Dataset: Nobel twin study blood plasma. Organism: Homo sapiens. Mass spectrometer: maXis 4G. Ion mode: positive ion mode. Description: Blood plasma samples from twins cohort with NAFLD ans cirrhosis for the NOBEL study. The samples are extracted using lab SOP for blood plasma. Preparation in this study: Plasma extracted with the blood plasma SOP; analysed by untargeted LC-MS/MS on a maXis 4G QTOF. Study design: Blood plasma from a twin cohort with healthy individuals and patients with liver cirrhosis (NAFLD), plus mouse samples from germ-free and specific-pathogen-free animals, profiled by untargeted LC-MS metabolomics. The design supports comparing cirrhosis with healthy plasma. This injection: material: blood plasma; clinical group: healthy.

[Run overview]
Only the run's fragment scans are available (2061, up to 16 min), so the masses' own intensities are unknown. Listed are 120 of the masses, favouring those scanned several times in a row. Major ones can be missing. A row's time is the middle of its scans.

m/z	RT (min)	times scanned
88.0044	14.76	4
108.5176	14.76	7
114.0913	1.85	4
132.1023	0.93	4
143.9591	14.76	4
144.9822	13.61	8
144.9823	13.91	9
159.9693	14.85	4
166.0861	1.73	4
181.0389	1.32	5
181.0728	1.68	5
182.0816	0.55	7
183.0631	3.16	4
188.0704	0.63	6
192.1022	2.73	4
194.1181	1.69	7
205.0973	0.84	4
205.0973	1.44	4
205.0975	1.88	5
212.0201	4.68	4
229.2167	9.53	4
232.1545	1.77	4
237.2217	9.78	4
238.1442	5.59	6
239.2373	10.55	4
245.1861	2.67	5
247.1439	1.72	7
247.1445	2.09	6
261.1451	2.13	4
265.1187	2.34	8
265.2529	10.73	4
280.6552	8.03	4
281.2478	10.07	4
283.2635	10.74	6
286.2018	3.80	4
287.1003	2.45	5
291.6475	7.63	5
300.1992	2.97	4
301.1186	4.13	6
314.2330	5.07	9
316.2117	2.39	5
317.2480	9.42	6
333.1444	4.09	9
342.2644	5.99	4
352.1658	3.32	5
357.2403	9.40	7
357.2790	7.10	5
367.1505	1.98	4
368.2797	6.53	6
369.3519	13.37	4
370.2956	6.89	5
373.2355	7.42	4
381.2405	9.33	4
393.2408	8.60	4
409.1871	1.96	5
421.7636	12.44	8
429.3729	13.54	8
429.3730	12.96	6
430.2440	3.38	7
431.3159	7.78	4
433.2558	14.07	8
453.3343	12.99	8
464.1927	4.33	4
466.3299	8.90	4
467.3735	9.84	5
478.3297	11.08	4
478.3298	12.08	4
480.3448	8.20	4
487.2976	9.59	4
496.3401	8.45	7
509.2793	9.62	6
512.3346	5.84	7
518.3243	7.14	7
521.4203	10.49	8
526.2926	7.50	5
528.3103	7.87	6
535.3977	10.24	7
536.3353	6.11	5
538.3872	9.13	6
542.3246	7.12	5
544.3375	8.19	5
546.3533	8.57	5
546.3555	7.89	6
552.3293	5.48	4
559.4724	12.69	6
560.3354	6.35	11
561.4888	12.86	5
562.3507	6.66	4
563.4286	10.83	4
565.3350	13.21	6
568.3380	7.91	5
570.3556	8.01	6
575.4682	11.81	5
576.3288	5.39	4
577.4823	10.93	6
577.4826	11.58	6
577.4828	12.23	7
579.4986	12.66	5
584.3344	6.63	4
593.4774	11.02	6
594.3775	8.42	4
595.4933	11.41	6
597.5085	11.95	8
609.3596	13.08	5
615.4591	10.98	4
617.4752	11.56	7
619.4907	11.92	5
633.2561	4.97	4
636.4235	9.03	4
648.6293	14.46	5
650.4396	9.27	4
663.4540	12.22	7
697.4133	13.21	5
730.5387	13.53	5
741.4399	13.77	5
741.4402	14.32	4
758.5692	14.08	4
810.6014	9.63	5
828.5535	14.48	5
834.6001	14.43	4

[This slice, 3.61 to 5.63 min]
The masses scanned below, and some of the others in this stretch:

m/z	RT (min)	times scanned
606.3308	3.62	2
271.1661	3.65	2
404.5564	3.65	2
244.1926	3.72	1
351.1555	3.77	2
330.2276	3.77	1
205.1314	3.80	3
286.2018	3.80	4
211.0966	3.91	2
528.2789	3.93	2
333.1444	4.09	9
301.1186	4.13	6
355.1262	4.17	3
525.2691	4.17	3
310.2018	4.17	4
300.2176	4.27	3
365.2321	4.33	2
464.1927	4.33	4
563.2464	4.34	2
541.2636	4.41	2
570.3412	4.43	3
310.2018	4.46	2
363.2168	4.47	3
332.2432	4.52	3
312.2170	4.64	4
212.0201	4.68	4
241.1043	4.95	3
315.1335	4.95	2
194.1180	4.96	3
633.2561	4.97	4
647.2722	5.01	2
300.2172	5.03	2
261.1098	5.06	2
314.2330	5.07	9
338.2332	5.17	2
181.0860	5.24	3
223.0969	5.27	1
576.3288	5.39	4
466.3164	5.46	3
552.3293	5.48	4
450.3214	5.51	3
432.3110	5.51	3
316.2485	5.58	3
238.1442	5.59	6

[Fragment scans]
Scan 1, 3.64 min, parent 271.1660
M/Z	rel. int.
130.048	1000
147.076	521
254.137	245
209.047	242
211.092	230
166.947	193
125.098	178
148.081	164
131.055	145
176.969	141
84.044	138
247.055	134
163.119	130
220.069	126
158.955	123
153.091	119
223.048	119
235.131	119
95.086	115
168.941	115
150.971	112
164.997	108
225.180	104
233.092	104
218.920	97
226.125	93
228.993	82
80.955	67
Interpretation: Best ion formula, uncertain: C13H23N2O4+. Some main peaks are unassigned, so the spectrum may be mixed.

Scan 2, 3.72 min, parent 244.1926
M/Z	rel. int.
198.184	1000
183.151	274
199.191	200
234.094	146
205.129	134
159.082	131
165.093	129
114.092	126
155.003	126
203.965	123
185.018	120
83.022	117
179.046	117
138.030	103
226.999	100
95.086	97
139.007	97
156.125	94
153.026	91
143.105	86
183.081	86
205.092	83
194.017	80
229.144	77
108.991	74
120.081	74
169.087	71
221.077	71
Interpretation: Low-mass fragments fit 95.086 C7H11+.

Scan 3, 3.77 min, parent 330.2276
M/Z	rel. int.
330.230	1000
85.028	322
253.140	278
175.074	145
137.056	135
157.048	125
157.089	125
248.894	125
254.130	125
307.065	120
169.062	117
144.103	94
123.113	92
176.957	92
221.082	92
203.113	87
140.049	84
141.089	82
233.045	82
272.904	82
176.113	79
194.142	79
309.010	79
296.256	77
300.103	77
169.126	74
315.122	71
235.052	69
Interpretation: CAR 10:1;O, C17H31NO5, [M+H]+; acylcarnitine by its class-specific fragments.
Annotated peaks:
  330.230 C17H32NO5+ (precursor)
  157.089 C11H11N+•
  140.049 C10H6N+
  85.028 C4H5O2+

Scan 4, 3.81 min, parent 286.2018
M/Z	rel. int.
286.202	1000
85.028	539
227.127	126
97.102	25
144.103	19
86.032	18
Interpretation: Composition C15H28NO4+; not identified further. Confidence 1.00. Class: Fatty Acyls.
Annotated peaks:
  286.202 C15H28NO4+ (precursor)
  227.127 C12H19O4+
  97.102 C7H13+
  85.028 C4H5O2+

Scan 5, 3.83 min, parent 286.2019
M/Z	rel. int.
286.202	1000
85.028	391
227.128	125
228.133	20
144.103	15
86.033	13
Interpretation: Composition C15H28NO4+; not identified further. Confidence 1.00. Class: Fatty Acyls.
Annotated peaks:
  286.202 C15H28NO4+ (precursor)
  227.128 C12H19O4+
  85.028 C4H5O2+

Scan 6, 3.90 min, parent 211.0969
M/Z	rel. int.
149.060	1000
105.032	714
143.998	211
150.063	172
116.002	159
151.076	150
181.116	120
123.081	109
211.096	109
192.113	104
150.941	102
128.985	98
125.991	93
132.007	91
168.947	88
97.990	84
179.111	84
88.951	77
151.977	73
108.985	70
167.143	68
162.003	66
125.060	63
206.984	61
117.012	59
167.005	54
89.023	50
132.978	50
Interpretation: C11H15O4+; most likely C11H14O4 as [M+H]+. No structure assigned.

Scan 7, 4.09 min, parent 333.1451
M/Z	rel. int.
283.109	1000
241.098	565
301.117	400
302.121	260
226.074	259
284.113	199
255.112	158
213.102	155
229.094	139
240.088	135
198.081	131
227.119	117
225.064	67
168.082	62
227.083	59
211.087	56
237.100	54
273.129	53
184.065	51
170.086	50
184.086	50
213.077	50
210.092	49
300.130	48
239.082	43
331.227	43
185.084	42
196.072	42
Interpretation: C17H21N2O5+; most likely C17H20N2O5 as [M+H]+. No structure assigned. Confidence 0.92.
Annotated peaks:
  283.109 C16H15N2O3+
  255.112 C15H15N2O2+
  241.098 C14H13N2O2+
  240.088 C11H14NO5+
  239.082 C14H11N2O2+
  229.094 C10H15NO5+•
  227.119 C14H15N2O+
  227.083 C13H11N2O2+
  226.074 C13H10N2O2+•
  213.102 C13H13N2O+
  213.077 C10H13O5+
  211.087 C13H11N2O+
  210.092 C14H12NO+

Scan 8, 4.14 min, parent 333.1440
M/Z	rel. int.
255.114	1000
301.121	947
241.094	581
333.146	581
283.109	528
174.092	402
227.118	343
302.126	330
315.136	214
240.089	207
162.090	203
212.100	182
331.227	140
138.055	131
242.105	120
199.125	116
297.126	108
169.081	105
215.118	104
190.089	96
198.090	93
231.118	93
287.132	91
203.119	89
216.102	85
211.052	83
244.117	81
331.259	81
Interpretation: C17H21N2O5+; most likely C17H20N2O5 as [M+H]+. No structure assigned. Confidence 0.93.
Annotated peaks:
  333.146 C17H21N2O5+ (precursor)
  283.109 C16H15N2O3+
  255.114 C15H15N2O2+
  242.105 C14H14N2O2+•
  241.094 C11H15NO5+•
  240.089 C14H12N2O2+•
  227.118 C14H15N2O+
  216.102 C13H14NO2+
  215.118 C13H15N2O+
  203.119 C12H15N2O+
  174.092 C11H12NO+
  138.055 C7H8NO2+

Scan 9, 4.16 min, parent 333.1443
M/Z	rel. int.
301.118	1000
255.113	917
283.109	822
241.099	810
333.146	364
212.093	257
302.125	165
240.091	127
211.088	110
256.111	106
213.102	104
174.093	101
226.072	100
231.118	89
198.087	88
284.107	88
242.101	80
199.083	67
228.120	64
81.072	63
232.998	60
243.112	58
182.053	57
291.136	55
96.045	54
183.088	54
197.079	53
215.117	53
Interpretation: C17H21N2O5+; most likely C17H20N2O5 as [M+H]+. No structure assigned. Confidence 0.93.
Annotated peaks:
  333.146 C17H21N2O5+ (precursor)
  302.125 C16H18N2O4+•
  301.118 C16H17N2O4+
  256.111 C16H16O3+•
  255.113 C15H15N2O2+
  226.072 C10H12NO5+
  215.117 C13H15N2O+
  213.102 C13H13N2O+
  211.088 C13H11N2O+
  96.045 C5H6NO+

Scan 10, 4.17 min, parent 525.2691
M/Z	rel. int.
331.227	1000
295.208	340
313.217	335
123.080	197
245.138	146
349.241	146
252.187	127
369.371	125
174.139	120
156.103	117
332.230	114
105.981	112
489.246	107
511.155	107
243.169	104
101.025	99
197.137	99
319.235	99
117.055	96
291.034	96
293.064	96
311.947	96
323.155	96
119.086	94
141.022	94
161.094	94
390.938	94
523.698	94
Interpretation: Composition C27H41O10+; not identified further. Confidence 0.94.
Annotated peaks:
  331.227 C21H31O3+
  313.217 C21H29O2+
  291.034 C10H11O10+
  252.187 C19H24+•
  245.138 C12H21O5+
  123.080 C8H11O+
  119.086 C9H11+
  117.055 C5H9O3+

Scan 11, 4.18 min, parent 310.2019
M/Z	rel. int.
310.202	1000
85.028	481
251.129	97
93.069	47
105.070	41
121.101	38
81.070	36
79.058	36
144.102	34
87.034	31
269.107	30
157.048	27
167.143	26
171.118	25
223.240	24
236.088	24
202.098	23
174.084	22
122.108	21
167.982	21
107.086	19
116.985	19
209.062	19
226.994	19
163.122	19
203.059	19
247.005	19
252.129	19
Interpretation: Fragments are those of a acylcarnitine. Mass fits CAR 10:3, C17H27NO4, as [M+H]+. The chain is known only by its carbons and double bonds.
Annotated peaks:
  310.202 C17H28NO4+ (precursor)
  167.143 C11H19O+
  144.102 C7H14NO2+
  121.101 C9H13+
  107.086 C8H11+
  105.070 C8H9+
  93.069 C7H9+
  85.028 C4H5O2+
  81.070 C6H9+

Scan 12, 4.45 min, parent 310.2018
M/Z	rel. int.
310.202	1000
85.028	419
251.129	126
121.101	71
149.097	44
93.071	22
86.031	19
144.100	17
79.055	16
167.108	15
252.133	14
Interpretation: Composition C17H28NO4+; not identified further. Confidence 1.00. Class: Fatty Acyls.
Annotated peaks:
  310.202 C17H28NO4+ (precursor)
  251.129 C14H19O4+
  149.097 C10H13O+
  121.101 C9H13+
  93.071 C7H9+
  85.028 C4H5O2+

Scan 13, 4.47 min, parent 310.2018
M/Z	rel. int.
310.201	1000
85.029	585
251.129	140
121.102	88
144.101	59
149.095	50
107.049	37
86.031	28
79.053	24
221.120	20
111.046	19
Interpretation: CAR 10:3, C17H27NO4, [M+H]+; acylcarnitine by its class-specific fragments.
Annotated peaks:
  310.201 C17H28NO4+ (precursor)
  251.129 C14H19O4+
  149.095 C10H13O+
  121.102 C9H13+
  107.049 C7H7O+
  85.029 C4H5O2+

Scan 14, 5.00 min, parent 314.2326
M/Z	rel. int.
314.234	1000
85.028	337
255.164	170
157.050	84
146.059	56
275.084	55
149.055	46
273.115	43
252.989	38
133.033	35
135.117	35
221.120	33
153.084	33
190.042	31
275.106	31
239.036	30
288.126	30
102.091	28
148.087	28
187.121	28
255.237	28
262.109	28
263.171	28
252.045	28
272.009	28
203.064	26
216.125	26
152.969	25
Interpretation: Composition C17H32NO4+; not identified further. Confidence 0.93. Class: Fatty Acyls.
Annotated peaks:
  314.234 C17H32NO4+ (precursor)
  157.050 C7H9O4+
  135.117 C10H15+
  102.091 C5H12NO+
  85.028 C4H5O2+

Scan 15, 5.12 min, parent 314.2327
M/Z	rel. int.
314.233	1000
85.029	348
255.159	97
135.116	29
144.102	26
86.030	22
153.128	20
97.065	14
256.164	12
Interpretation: Level 3: CAR 10:1 | C17H31NO4 | [M+H]+. The chain is known only by its carbons and double bonds.
Annotated peaks:
  314.233 C17H32NO4+ (precursor)
  255.159 C14H23O4+
  153.128 C10H17O+
  144.102 C7H14NO2+
  97.065 C6H9O+
  85.029 C4H5O2+

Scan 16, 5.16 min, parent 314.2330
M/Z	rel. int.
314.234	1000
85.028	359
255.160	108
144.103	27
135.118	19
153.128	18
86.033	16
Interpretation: Level 3: CAR 10:1 | C17H31NO4 | [M+H]+.
Annotated peaks:
  314.234 C17H32NO4+ (precursor)
  255.160 C14H23O4+
  153.128 C10H17O+
  144.103 C7H14NO2+
  135.118 C10H15+
  85.028 C4H5O2+

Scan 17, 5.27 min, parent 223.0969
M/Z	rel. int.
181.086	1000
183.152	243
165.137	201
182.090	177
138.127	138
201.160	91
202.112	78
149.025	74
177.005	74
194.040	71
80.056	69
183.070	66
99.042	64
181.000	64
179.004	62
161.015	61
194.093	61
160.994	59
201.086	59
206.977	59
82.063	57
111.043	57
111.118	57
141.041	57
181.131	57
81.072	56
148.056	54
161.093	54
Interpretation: Best ion formula, uncertain: C12H15O4+. Confidence 0.84.
Annotated peaks:
  181.086 C10H13O3+

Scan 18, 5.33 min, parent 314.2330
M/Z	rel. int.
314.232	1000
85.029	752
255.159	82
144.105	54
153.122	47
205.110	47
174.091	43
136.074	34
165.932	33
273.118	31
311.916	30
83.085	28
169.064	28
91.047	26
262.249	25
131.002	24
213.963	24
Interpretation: Composition C17H32NO4+; not identified further. Confidence 0.99. Class: Fatty Acyls.
Annotated peaks:
  314.232 C17H32NO4+ (precursor)
  255.159 C14H23O4+
  85.029 C4H5O2+

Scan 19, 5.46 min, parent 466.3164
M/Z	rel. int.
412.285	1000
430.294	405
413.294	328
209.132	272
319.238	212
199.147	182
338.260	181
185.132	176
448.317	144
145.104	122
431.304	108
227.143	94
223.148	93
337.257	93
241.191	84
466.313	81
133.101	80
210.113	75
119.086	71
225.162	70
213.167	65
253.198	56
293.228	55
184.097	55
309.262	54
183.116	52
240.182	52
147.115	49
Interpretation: C26H43NO6, [M+H]+: glycocholic acid or an isomer (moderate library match). CC(CCC(=O)NCC(=O)O)C1CCC2C3C(O)CC4CC(O)CCC4(C)C3CC(O)C12C. Compound class: Lipids and lipid-like molecules / Steroids and steroid derivatives.
Annotated peaks:
  466.313 C26H44NO6+ (precursor)
  431.304 C26H41NO4+•
  430.294 C26H40NO4+
  413.294 C26H39NO3+•
  412.285 C26H38NO3+
  338.260 C24H34O+•
  227.143 C16H19O+
  223.148 C17H19+
  209.132 C16H17+
  183.116 C14H15+

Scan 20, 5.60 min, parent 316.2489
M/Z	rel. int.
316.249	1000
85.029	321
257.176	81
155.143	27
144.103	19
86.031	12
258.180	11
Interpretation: Level 3: CAR 10:0 | C17H33NO4 | [M+H]+.
Annotated peaks:
  316.249 C17H34NO4+ (precursor)
  155.143 C10H19O+
  144.103 C7H14NO2+
  85.029 C4H5O2+

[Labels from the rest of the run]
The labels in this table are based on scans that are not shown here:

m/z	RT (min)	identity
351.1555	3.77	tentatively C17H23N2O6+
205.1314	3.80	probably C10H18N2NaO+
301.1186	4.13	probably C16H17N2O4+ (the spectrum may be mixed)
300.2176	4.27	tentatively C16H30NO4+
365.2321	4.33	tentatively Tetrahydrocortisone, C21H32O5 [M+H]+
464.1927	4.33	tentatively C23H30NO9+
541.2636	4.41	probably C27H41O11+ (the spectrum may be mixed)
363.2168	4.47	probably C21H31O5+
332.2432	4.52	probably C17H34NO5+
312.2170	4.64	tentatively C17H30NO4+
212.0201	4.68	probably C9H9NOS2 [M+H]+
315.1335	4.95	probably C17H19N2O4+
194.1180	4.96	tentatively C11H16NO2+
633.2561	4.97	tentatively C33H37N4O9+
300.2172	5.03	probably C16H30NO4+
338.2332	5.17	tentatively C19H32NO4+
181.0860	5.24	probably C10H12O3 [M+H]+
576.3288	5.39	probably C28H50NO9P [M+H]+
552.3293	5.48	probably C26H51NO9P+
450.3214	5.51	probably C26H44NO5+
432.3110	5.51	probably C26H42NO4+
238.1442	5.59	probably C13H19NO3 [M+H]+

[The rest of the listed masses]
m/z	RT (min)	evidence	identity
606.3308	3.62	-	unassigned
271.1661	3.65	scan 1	tentatively C13H23N2O4+ (the spectrum may be mixed)
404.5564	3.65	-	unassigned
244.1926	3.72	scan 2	unassigned
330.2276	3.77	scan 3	CAR 10:1;O, C17H31NO5 [M+H]+
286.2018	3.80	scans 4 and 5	C15H28NO4+
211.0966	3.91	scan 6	probably C11H14O4 [M+H]+
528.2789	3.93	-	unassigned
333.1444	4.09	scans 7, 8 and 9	probably C17H20N2O5 [M+H]+
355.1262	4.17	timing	probably [M+Na]+ of the molecule that gives 333.1444 (C17H20N2O5)
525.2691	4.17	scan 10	C27H41O10+
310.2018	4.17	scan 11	CAR 10:3, C17H27NO4 [M+H]+
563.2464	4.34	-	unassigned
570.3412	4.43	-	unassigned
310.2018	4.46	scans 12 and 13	CAR 10:3, C17H27NO4 [M+H]+
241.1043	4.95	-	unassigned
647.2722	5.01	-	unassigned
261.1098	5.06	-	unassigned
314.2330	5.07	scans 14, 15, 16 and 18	CAR 10:1, C17H31NO4 [M+H]+
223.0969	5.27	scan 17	tentatively C12H15O4+
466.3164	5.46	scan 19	tentatively glycocholic acid or an isomer, C26H43NO6 [M+H]+
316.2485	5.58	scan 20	CAR 10:0, C17H33NO4 [M+H]+

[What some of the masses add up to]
- At 4.09 min, 2 masses probably come from one molecule, C17H20N2O5: 333.1444 [M+H]+ and 355.1262 [M+Na]+.